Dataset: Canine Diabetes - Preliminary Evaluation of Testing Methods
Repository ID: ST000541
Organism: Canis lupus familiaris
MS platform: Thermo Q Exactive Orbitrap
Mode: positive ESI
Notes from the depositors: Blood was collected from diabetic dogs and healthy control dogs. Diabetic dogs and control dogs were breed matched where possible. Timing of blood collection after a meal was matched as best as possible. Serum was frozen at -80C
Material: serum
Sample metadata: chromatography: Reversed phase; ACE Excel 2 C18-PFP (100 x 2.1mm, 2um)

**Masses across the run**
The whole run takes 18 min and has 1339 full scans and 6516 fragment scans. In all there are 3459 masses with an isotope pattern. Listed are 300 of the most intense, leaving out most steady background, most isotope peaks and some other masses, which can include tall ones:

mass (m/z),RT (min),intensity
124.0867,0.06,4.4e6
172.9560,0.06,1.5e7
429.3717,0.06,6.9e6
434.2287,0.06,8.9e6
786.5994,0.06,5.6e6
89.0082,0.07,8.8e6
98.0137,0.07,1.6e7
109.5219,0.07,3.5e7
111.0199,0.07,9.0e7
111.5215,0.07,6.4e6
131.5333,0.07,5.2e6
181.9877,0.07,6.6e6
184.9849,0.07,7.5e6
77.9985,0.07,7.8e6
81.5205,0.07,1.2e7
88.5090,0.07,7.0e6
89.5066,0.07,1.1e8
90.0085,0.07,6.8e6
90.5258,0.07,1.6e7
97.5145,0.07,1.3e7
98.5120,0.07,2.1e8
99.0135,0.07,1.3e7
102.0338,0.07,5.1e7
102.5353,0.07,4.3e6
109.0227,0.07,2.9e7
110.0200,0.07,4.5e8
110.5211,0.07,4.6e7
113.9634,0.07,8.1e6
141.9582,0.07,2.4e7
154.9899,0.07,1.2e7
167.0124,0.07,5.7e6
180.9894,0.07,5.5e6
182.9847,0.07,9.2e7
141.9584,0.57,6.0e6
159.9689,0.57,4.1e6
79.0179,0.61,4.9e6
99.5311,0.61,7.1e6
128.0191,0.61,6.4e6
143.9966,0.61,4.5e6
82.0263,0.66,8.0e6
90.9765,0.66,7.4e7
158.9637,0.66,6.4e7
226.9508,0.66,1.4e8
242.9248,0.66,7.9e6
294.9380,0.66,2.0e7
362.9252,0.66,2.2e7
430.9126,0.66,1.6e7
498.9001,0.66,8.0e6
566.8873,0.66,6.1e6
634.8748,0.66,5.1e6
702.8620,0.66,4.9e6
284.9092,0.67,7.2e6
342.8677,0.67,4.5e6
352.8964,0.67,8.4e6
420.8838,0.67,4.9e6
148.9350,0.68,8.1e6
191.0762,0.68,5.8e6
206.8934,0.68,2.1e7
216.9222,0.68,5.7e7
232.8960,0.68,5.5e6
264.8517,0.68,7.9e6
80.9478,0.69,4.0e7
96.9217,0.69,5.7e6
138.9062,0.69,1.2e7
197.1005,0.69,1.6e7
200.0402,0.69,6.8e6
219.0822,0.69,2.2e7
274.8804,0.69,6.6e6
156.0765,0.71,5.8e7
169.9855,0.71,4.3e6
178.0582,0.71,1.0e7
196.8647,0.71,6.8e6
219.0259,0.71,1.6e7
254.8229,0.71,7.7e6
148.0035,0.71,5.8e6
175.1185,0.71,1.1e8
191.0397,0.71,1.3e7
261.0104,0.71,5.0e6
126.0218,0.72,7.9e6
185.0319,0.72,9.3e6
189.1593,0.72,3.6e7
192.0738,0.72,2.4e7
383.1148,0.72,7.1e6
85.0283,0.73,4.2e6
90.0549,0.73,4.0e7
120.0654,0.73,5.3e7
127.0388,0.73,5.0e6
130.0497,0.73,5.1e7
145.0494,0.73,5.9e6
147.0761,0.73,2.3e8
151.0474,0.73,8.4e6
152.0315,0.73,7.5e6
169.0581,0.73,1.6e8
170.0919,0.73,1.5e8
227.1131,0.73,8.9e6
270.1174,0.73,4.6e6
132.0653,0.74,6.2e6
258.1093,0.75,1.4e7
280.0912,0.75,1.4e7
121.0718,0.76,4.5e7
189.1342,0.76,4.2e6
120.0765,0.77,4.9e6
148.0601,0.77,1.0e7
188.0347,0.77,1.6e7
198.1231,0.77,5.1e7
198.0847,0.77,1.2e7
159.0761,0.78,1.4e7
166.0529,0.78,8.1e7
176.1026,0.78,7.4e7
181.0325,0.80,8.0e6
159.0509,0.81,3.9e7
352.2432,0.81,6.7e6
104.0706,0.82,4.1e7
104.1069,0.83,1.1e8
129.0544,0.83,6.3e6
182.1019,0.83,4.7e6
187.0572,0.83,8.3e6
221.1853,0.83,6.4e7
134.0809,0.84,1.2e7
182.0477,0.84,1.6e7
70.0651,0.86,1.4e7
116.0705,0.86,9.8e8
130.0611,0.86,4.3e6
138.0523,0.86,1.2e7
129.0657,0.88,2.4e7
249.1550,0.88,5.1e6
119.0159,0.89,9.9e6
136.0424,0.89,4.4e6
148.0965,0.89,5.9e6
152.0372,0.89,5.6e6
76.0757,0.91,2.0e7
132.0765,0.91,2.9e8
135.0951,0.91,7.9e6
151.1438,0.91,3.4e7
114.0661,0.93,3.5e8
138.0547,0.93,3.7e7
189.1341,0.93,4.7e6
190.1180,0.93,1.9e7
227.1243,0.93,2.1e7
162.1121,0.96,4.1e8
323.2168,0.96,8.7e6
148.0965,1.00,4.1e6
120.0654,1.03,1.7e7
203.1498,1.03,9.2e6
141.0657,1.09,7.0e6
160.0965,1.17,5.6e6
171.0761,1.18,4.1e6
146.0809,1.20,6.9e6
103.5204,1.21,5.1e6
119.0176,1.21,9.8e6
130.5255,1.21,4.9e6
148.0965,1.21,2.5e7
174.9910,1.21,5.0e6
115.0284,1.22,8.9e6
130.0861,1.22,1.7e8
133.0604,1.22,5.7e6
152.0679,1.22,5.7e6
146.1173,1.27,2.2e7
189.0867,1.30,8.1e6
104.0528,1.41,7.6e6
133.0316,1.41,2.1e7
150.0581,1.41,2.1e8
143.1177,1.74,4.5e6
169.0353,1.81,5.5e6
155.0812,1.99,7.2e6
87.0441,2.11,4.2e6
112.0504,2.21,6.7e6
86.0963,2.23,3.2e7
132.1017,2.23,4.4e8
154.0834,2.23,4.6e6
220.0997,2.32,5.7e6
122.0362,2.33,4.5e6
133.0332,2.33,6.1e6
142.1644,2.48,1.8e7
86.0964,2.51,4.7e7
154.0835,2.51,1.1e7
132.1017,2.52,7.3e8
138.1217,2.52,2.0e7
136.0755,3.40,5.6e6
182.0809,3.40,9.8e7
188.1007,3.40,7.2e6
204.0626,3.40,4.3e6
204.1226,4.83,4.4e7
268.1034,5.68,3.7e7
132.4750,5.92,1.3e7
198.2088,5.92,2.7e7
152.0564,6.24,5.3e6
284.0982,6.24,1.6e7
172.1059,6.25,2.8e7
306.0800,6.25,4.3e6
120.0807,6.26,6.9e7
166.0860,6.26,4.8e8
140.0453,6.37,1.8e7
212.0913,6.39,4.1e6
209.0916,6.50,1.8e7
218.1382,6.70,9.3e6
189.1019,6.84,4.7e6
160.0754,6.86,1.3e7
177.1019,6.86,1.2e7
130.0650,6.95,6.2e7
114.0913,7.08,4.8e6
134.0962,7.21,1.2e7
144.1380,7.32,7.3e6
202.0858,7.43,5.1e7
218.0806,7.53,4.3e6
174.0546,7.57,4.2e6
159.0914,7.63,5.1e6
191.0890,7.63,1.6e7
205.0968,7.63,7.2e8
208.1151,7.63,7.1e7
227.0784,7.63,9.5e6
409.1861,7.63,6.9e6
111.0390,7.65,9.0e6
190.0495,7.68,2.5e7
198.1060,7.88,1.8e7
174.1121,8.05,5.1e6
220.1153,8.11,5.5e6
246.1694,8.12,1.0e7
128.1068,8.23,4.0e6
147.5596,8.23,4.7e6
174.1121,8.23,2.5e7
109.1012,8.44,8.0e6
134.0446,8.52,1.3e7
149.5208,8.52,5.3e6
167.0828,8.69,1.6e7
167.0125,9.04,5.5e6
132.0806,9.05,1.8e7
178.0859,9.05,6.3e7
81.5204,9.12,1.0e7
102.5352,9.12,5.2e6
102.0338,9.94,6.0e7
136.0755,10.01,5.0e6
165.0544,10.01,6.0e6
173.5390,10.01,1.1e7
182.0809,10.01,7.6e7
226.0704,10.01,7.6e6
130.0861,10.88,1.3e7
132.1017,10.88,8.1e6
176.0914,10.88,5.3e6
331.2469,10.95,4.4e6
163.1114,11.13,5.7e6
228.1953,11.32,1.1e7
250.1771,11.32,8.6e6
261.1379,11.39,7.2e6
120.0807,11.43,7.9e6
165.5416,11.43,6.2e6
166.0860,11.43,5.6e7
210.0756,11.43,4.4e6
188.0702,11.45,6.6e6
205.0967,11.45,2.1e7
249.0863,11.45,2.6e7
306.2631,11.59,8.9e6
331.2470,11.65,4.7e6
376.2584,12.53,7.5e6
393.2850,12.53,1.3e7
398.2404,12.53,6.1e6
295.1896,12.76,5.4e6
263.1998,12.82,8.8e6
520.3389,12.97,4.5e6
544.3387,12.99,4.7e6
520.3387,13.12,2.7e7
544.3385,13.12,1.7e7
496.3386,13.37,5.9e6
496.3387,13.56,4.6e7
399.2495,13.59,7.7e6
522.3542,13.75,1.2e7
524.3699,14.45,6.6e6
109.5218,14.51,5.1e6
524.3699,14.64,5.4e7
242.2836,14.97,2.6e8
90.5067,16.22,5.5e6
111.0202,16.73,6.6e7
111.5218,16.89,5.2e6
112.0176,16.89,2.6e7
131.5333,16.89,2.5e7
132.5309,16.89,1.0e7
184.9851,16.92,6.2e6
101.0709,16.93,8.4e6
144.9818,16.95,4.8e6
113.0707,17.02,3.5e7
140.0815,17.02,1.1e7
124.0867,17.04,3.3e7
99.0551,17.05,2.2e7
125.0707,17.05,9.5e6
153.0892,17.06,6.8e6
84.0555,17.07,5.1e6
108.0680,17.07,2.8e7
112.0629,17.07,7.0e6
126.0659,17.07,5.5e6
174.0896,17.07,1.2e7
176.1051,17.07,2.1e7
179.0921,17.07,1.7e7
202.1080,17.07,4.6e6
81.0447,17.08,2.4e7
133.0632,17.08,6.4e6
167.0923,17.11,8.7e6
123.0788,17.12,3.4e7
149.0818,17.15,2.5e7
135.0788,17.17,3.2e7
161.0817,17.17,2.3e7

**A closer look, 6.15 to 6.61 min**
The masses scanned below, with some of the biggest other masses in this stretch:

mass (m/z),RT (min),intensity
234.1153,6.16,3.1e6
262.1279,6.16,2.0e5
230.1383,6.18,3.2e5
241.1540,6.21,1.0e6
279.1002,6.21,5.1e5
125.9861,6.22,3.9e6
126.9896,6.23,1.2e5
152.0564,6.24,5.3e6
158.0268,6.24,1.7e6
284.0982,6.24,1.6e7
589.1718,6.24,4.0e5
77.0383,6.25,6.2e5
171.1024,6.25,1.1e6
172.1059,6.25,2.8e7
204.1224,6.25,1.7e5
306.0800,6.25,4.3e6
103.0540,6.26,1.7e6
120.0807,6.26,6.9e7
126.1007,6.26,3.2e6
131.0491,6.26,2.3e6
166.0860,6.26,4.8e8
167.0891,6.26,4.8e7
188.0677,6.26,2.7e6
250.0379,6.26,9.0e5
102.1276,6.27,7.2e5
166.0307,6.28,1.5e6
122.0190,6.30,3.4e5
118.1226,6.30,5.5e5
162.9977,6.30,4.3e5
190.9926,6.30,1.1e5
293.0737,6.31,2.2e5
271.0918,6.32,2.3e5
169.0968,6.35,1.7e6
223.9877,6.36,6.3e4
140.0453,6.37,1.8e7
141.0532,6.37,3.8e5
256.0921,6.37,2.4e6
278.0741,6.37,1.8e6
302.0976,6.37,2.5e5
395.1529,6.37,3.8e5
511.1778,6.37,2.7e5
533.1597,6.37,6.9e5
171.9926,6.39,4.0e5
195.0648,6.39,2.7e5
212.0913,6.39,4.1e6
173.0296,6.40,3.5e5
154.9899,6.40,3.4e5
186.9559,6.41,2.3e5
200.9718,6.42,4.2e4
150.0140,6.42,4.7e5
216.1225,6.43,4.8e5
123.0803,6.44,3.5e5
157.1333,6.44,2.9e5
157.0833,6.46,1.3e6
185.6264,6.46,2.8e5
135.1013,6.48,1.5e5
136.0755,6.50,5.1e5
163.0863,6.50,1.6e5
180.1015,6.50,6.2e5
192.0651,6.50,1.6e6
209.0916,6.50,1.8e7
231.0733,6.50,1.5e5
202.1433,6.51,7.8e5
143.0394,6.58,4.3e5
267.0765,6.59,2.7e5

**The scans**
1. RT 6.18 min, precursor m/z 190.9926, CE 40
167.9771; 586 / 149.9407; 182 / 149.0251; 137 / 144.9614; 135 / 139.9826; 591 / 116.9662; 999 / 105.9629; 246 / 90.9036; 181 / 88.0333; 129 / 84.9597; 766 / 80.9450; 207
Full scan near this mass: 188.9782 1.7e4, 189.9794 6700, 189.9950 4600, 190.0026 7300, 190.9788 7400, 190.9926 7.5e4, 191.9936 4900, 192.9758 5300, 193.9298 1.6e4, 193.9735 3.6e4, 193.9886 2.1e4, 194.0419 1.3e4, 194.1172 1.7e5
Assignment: Reads as inorganic or metal-containing ion. Confidence 0.80.

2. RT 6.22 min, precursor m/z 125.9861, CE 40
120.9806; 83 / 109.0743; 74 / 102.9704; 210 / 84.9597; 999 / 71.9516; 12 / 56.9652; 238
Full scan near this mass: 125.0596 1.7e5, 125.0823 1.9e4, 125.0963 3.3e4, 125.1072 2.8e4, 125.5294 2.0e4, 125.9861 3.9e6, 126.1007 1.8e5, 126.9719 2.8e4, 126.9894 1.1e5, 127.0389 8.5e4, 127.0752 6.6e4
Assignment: Probably not a sample metabolite as such: calcium adduct ion, CaC3H4NO2+. Confidence 0.65.

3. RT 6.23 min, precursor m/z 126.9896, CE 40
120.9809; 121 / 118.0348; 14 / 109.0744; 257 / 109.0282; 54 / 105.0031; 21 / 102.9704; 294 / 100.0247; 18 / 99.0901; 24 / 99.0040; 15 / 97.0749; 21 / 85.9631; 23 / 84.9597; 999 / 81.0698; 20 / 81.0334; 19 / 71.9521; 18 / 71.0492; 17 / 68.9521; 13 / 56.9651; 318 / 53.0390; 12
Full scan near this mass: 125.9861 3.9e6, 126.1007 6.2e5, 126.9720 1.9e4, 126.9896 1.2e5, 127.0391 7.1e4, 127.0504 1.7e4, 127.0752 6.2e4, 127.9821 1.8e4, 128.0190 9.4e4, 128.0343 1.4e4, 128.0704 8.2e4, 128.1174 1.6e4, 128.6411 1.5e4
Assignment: Reads as inorganic or metal-containing ion. Confidence 0.80. The spectrum may be mixed.

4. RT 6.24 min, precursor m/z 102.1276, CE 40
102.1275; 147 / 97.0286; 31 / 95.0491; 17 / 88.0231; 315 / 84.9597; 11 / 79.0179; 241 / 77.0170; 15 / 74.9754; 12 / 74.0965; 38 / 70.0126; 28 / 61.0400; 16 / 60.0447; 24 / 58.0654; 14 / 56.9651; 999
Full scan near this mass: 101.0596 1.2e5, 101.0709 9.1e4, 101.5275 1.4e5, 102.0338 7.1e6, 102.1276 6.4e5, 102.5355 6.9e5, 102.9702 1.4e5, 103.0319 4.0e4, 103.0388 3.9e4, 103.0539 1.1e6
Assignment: Ion formula probably C6H16N+. This spectrum alone may not be enough to confirm it. Some main peaks are unassigned, so the spectrum may be mixed. The spectrum may be mixed.

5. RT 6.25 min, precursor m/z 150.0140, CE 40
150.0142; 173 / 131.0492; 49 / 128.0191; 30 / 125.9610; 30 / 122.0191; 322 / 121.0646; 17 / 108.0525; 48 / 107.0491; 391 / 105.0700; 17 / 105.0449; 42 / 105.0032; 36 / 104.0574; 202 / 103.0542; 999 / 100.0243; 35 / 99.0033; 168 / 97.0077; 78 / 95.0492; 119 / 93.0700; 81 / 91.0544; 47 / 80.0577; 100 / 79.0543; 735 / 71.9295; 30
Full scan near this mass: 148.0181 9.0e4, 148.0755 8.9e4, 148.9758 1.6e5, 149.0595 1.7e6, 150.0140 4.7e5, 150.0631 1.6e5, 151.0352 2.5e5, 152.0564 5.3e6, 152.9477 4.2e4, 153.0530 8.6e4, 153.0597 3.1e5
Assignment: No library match. No confident formula. Precursor loses CO to 122.0191.

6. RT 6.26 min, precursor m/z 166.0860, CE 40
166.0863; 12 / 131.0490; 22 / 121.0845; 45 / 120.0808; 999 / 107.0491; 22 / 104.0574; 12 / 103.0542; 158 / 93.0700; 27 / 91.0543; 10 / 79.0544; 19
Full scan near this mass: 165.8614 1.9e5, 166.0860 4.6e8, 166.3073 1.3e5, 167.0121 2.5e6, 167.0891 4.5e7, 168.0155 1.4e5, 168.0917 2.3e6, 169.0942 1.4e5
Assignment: [M+H]+ of Phenylalanine (C9H11NO2); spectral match. NC(Cc1ccccc1)C(=O)O. (Carboxylic acids and derivatives).
Assigned peaks:
- 79.0544 = C6H7+ loss of C3H5NO2
- 91.0543 = C7H7+ loss of C2H5NO2
- 93.0700 = C7H9+ loss of C2H3NO2
- 103.0542 = C8H7+ loss of CH5NO2
- 107.0491 = C7H7O+ loss of C2H5NO
- 120.0808 = C8H10N+ loss of CH2O2
- 131.0490 = C9H7O+ loss of H2O + NH3
- 166.0863 = C9H12NO2+ precursor

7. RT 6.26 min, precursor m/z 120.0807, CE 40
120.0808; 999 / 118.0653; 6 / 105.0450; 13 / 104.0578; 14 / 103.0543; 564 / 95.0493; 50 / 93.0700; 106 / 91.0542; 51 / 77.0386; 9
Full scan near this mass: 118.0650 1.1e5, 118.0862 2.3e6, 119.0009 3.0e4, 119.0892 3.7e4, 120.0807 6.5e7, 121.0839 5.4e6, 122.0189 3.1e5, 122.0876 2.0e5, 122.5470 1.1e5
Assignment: Appears at about the same time as scan 6, which has this ion among its fragments, so it may be a piece formed before the scan. Going by this scan only: Ion formula C8H10N+; adduct and structure open. May be an in-source fragment. Confidence 1.00.
Assigned peaks:
- 91.0542 = C7H7+ loss of CH3N
- 93.0700 = C7H9+ loss of HCN
- 103.0543 = C8H7+ loss of NH3
- 120.0808 = C8H10N+ precursor

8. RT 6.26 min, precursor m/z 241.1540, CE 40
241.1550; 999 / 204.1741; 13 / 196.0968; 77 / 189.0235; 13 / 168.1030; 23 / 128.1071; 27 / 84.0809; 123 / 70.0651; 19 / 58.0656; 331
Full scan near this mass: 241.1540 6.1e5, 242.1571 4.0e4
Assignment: Ion formula C12H21N2O3+; adduct and structure open. Confidence 1.00. Likely class: Carboxylic acids and derivatives.
Assigned peaks:
- 58.0656 = C3H8N+
- 70.0651 = C4H8N+
- 84.0809 = C5H10N+
- 128.1071 = C7H14NO+
- 196.0968 = C10H14NO3+ loss of C2H7N
- 241.1550 = C12H21N2O3+ precursor

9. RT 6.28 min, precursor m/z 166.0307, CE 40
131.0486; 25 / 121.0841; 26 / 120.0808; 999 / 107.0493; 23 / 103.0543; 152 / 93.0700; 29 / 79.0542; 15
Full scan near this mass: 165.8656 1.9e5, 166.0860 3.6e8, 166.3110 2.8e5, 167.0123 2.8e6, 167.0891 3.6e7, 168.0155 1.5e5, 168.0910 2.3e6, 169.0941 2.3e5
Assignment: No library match. No confident formula. The spectrum may be mixed.

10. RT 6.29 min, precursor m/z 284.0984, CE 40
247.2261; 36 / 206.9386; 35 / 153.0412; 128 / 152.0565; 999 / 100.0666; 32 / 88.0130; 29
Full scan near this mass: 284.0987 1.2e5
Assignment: Ion C10H14N5O5+, likely [M+H]+ of C10H13N5O5; structure open. Confidence 0.95.
Assigned peaks:
- 152.0565 = C5H6N5O+
- 153.0412 = C5H5N4O2+

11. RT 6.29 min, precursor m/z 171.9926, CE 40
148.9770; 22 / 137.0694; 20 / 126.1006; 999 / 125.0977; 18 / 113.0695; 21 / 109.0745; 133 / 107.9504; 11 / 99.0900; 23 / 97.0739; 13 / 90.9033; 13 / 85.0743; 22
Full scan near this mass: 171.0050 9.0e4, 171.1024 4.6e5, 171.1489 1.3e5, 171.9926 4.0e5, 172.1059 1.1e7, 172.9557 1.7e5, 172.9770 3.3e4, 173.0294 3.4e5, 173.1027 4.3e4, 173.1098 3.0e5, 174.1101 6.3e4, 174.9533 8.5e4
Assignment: Reads as inorganic or metal-containing ion. This scan alone may not settle the call. Confidence 0.78. The spectrum may be mixed.

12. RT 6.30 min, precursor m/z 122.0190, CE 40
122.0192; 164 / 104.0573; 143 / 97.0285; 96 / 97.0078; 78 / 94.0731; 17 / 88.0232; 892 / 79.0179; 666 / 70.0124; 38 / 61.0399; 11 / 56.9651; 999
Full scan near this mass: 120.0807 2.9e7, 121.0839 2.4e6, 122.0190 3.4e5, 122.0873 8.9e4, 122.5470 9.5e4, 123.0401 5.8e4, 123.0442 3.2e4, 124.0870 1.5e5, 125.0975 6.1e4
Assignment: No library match. No confident formula.

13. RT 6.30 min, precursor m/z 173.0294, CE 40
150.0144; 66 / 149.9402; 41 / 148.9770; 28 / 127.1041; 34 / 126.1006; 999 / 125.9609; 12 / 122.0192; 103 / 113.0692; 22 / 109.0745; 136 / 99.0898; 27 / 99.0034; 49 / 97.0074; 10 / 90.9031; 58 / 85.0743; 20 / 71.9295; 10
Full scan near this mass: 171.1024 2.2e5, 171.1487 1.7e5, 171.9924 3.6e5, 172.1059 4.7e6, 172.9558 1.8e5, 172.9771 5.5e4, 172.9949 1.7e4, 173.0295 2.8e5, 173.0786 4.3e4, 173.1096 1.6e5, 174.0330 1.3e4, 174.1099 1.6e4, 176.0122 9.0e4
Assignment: Reads as inorganic or metal-containing ion. This scan alone may not settle the call. Confidence 0.78. The spectrum may be mixed.

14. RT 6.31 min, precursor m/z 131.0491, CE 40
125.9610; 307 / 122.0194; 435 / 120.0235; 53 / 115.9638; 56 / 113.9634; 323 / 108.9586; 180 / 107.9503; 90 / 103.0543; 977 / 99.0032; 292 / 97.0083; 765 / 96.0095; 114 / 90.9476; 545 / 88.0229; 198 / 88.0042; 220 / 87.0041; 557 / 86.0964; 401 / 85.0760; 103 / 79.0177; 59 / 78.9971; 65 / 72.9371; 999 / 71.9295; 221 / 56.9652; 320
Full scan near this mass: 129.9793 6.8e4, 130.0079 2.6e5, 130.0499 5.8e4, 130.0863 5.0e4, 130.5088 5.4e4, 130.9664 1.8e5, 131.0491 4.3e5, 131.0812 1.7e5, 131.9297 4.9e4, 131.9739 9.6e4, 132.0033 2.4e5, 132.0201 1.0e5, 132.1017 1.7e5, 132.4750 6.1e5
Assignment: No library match. No confident formula. Precursor loses CO to 103.0543. The spectrum may be mixed.

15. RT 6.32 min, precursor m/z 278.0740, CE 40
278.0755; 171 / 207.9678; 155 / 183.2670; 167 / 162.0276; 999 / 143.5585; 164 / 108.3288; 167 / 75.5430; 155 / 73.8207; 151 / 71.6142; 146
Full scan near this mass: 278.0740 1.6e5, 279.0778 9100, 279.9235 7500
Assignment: Ion formula C10H13N3NaO5+; adduct and structure open. This ion alone may not settle the call.

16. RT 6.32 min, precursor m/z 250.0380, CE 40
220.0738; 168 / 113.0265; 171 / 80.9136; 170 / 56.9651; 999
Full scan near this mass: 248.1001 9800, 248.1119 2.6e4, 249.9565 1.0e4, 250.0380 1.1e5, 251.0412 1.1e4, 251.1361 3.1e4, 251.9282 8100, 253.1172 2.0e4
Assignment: Reads as inorganic or metal-containing ion. Confidence 0.65.

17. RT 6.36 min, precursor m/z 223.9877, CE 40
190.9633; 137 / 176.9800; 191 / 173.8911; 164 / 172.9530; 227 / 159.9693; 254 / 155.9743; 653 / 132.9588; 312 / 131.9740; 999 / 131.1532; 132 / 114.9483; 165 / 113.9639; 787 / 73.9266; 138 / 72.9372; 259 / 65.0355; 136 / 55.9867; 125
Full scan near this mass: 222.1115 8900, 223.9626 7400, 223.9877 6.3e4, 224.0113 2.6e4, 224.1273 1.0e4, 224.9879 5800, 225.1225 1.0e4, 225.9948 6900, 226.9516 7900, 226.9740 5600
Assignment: Reads as inorganic or metal-containing ion. Confidence 0.80.

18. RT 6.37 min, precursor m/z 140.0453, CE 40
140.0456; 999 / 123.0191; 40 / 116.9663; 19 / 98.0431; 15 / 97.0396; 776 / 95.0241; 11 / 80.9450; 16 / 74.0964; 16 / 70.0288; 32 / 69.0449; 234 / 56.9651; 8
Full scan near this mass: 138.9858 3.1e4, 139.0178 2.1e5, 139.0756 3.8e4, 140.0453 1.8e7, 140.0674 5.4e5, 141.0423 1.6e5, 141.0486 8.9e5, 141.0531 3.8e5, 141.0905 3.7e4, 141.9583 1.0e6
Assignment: Ion formula C5H6N3O2+; adduct and structure open. Confidence 1.00.
Assigned peaks:
- 69.0449 = C3H5N2+ loss of C2HNO2
- 70.0288 = C3H4NO+ loss of C2H2N2O
- 97.0396 = C4H5N2O+ loss of HNCO
- 123.0191 = C5H3N2O2+ loss of NH3
- 140.0456 = C5H6N3O2+ precursor

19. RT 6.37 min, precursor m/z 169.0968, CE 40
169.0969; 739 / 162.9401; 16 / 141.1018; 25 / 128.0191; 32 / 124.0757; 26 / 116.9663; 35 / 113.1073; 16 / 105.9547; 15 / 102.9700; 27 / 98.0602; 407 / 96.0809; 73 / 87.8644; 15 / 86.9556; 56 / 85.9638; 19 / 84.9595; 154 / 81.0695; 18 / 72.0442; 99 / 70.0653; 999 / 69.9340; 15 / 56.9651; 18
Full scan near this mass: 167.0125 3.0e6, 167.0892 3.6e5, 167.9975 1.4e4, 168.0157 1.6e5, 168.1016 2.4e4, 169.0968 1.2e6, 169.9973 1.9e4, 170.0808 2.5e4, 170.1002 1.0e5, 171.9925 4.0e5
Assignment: [M+H]+ of C8H12N2O2; best candidate, uncertain: Cyclo(-Ala-Pro), CC1N=C(O)C2CCCN2C1=O. Confidence 0.69. Likely class: Carboxylic acids and derivatives.
Possible structures for C8H12N2O2 [M+H]+ (probability):
- Cyclo(-Ala-Pro), CC1N=C(O)C2CCCN2C1=O, p=69%
- none of these, p=31%
Assigned peaks:
- 70.0653 = C4H8N+ loss of C4H5NO2
- 72.0442 = C3H6NO+ loss of C5H7NO
- 96.0809 = C6H10N+ loss of C2H3NO2
- 98.0602 = C5H8NO+ loss of C3H5NO
- 169.0969 = C8H13N2O2+ precursor

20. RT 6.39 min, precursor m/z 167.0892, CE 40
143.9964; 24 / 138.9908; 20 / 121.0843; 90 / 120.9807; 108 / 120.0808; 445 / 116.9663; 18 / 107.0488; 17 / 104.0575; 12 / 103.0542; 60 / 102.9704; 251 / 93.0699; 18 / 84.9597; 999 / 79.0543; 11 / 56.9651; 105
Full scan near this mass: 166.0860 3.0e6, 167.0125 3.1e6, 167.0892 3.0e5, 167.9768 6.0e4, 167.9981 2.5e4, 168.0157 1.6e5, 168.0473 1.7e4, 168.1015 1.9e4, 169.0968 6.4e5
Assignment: Ion formula C9H12NO2+; adduct and structure open. The selected precursor is its M+1 isotope peak. The spectrum may be mixed.

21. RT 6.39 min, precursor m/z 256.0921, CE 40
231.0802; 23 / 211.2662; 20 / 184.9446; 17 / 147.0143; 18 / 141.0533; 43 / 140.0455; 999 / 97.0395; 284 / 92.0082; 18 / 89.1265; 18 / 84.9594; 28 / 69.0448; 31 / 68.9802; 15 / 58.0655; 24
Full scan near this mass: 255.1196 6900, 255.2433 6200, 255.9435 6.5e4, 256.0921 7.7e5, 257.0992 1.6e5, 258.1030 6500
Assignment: Comes out with scan 15, and together they fit one molecule, C10H13N3O5, as [M+Na]+ there and [M+H]+ here. That would make the ion C10H14N3O5+.
Assigned peaks:
- 97.0395 = C4H5N2O+
- 140.0455 = C5H6N3O2+

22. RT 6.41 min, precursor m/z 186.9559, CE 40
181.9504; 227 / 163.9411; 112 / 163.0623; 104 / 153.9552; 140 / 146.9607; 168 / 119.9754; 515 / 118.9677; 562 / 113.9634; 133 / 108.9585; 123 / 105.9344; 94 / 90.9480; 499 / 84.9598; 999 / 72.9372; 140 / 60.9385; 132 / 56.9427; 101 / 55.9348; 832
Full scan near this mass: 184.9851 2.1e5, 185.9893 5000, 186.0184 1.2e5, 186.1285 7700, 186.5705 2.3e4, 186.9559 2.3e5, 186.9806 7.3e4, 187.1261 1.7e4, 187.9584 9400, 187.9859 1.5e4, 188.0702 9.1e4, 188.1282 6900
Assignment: Reads as inorganic or metal-containing ion. Confidence 0.80.

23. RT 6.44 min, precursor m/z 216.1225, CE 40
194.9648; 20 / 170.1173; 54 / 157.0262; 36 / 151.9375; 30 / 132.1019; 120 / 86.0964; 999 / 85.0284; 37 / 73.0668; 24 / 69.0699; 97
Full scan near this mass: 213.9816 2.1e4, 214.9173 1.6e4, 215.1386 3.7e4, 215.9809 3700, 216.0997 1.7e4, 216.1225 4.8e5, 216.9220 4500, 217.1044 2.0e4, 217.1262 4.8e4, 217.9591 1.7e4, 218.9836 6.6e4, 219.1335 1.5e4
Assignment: Ion C10H18NO4+, likely [M+H]+ of C10H17NO4; structure open. Confidence 0.96. Likely class: Carboxylic acids and derivatives.
Possible structures for C10H17NO4 [M+H]+ (probability):
- 4-methyl-2-(4-oxobutanoylamino)pentanoic acid, CC(C)CC(NC(=O)CCC=O)C(=O)O, p=26%
- CCC(C)C(NC(=O)CCC=O)C(=O)O (in silico), p=11%
- none of these, p=63%
Assigned peaks:
- 69.0699 = C5H9+
- 86.0964 = C5H12N+
- 132.1019 = C6H14NO2+ loss of C4H4O2
- 170.1173 = C9H16NO2+ loss of CH2O2

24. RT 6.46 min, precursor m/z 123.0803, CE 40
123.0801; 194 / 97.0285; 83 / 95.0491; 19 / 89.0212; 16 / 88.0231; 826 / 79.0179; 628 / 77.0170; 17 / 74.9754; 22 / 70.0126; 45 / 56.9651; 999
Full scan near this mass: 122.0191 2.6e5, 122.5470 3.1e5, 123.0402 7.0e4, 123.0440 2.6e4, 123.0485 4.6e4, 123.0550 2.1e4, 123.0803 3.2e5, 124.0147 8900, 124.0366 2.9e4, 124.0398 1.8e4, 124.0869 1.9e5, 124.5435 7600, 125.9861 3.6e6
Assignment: Ion formula probably C8H11O+. This spectrum alone may not be enough to confirm it. Some main peaks are unassigned, so the spectrum may be mixed. The spectrum may be mixed.

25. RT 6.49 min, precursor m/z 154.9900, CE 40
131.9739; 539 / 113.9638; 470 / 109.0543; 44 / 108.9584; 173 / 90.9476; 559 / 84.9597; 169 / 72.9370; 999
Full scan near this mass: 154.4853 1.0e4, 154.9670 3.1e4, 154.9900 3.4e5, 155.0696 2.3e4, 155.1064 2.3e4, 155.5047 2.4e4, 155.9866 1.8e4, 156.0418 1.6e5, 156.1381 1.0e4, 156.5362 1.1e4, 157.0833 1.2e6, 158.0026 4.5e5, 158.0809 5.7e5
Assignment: Reads as inorganic or metal-containing ion. Confidence 0.80.

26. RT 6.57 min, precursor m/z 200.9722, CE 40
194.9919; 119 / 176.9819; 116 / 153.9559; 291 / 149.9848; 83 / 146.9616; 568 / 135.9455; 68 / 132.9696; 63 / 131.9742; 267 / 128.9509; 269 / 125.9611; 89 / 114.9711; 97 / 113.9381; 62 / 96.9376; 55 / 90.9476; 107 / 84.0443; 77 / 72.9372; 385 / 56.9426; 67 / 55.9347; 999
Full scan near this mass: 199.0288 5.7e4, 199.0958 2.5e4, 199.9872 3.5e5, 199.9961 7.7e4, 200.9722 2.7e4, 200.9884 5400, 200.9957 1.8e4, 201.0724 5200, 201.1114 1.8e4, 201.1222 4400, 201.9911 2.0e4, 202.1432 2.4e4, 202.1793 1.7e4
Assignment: Reads as inorganic or metal-containing ion. Confidence 0.80. The spectrum may be mixed.

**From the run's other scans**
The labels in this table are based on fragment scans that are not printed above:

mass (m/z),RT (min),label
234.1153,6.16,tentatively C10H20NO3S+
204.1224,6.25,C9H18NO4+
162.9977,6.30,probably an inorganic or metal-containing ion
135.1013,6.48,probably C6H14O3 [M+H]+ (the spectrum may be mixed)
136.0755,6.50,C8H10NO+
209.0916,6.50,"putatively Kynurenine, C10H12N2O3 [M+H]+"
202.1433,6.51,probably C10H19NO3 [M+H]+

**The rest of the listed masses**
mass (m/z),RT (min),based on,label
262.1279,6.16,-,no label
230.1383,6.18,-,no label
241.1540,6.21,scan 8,C12H21N2O3+
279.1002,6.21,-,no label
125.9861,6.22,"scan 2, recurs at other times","probably a calcium adduct ion (perhaps background, or a peak's tail)"
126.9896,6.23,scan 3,probably an inorganic or metal-containing ion
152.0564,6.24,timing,probably an in-source fragment of the molecule that gives 284.0982 (C10H13N5O5)
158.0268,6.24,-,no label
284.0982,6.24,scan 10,probably C10H13N5O5 [M+H]+
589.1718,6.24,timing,probably [2M+Na]+ of the molecule that gives 284.0982 (C10H13N5O5)
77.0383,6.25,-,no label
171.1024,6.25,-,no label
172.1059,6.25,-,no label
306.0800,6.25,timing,probably [M+Na]+ of the molecule that gives 284.0982 (C10H13N5O5)
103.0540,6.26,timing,probably an in-source fragment of the molecule that gives 166.0860 (putatively Phenylalanine)
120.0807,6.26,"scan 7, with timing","C8H10N+, probably an in-source fragment of the molecule that gives 166.0860 (putatively Phenylalanine)"
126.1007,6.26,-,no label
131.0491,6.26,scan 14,no label
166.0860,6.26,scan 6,"putatively Phenylalanine, C9H11NO2 [M+H]+"
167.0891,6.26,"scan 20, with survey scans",probably an isotope peak of 166.0860
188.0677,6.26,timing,probably [M+Na]+ of the molecule that gives 166.0860 (putatively Phenylalanine)
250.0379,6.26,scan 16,probably an inorganic or metal-containing ion
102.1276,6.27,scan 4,tentatively C6H16N+ (the spectrum may be mixed)
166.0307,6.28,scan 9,no label
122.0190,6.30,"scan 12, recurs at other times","no label (perhaps background, or a peak's tail)"
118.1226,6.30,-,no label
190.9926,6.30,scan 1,probably an inorganic or metal-containing ion
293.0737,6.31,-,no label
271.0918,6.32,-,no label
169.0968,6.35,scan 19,"tentatively Cyclo(-Ala-Pro), C8H12N2O2 [M+H]+"
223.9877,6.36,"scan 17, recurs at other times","probably an inorganic or metal-containing ion (perhaps background, or a peak's tail)"
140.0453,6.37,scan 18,C5H6N3O2+
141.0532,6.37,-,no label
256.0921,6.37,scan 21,"C10H14N3O5+, which with 278.0741, 511.1778 and 533.1597 fits [M+H]+ of C10H13N3O5"
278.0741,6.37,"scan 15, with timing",probably [M+Na]+ of the molecule that gives 256.0921 (C10H13N3O5)
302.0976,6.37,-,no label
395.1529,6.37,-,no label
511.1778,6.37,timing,probably [2M+H]+ of the molecule that gives 256.0921 (C10H13N3O5)
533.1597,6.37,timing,probably [2M+Na]+ of the molecule that gives 256.0921 (C10H13N3O5)
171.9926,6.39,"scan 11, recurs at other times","probably an inorganic or metal-containing ion (perhaps background, or a peak's tail)"
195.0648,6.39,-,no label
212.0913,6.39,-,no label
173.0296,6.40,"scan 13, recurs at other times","probably an inorganic or metal-containing ion (perhaps background, or a peak's tail)"
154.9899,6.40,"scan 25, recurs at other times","probably an inorganic or metal-containing ion (perhaps background, or a peak's tail)"
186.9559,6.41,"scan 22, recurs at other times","probably an inorganic or metal-containing ion (perhaps background, or a peak's tail)"
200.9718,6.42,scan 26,probably an inorganic or metal-containing ion
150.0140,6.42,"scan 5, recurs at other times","no label (perhaps background, or a peak's tail)"
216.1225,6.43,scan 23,probably C10H17NO4 [M+H]+
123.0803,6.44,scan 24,tentatively C8H11O+ (the spectrum may be mixed)
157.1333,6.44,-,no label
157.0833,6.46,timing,probably [M+Na]+ of the molecule that gives 135.1013 (C6H14O3)
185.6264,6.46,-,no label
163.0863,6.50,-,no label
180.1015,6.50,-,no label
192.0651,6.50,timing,probably [M+H-NH3]+ of the molecule that gives 209.0916 (putatively Kynurenine)
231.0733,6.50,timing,probably [M+Na]+ of the molecule that gives 209.0916 (putatively Kynurenine)
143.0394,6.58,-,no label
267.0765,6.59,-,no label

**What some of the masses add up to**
- At 6.24 min, 4 masses probably come from one molecule, C10H13N5O5: 284.0982 [M+H]+, 306.0800 [M+Na]+, 589.1718 [2M+Na]+ and 152.0564 fragment.
- At 6.26 min, 4 masses probably come from one molecule, putatively Phenylalanine (C9H11NO2): 166.0860 [M+H]+, 188.0677 [M+Na]+, 103.0540 fragment and 120.0807 fragment.
- At 6.37 min, 4 masses probably come from one molecule, C10H13N3O5: 256.0921 [M+H]+, 278.0741 [M+Na]+, 511.1778 [2M+H]+ and 533.1597 [2M+Na]+.
- At 6.48 min, 2 masses probably come from one molecule, C6H14O3: 135.1013 [M+H]+ and 157.0833 [M+Na]+.
- At 6.50 min, 3 masses probably come from one molecule, putatively Kynurenine (C10H12N2O3): 209.0916 [M+H]+, 231.0733 [M+Na]+ and 192.0651 [M+H-NH3]+.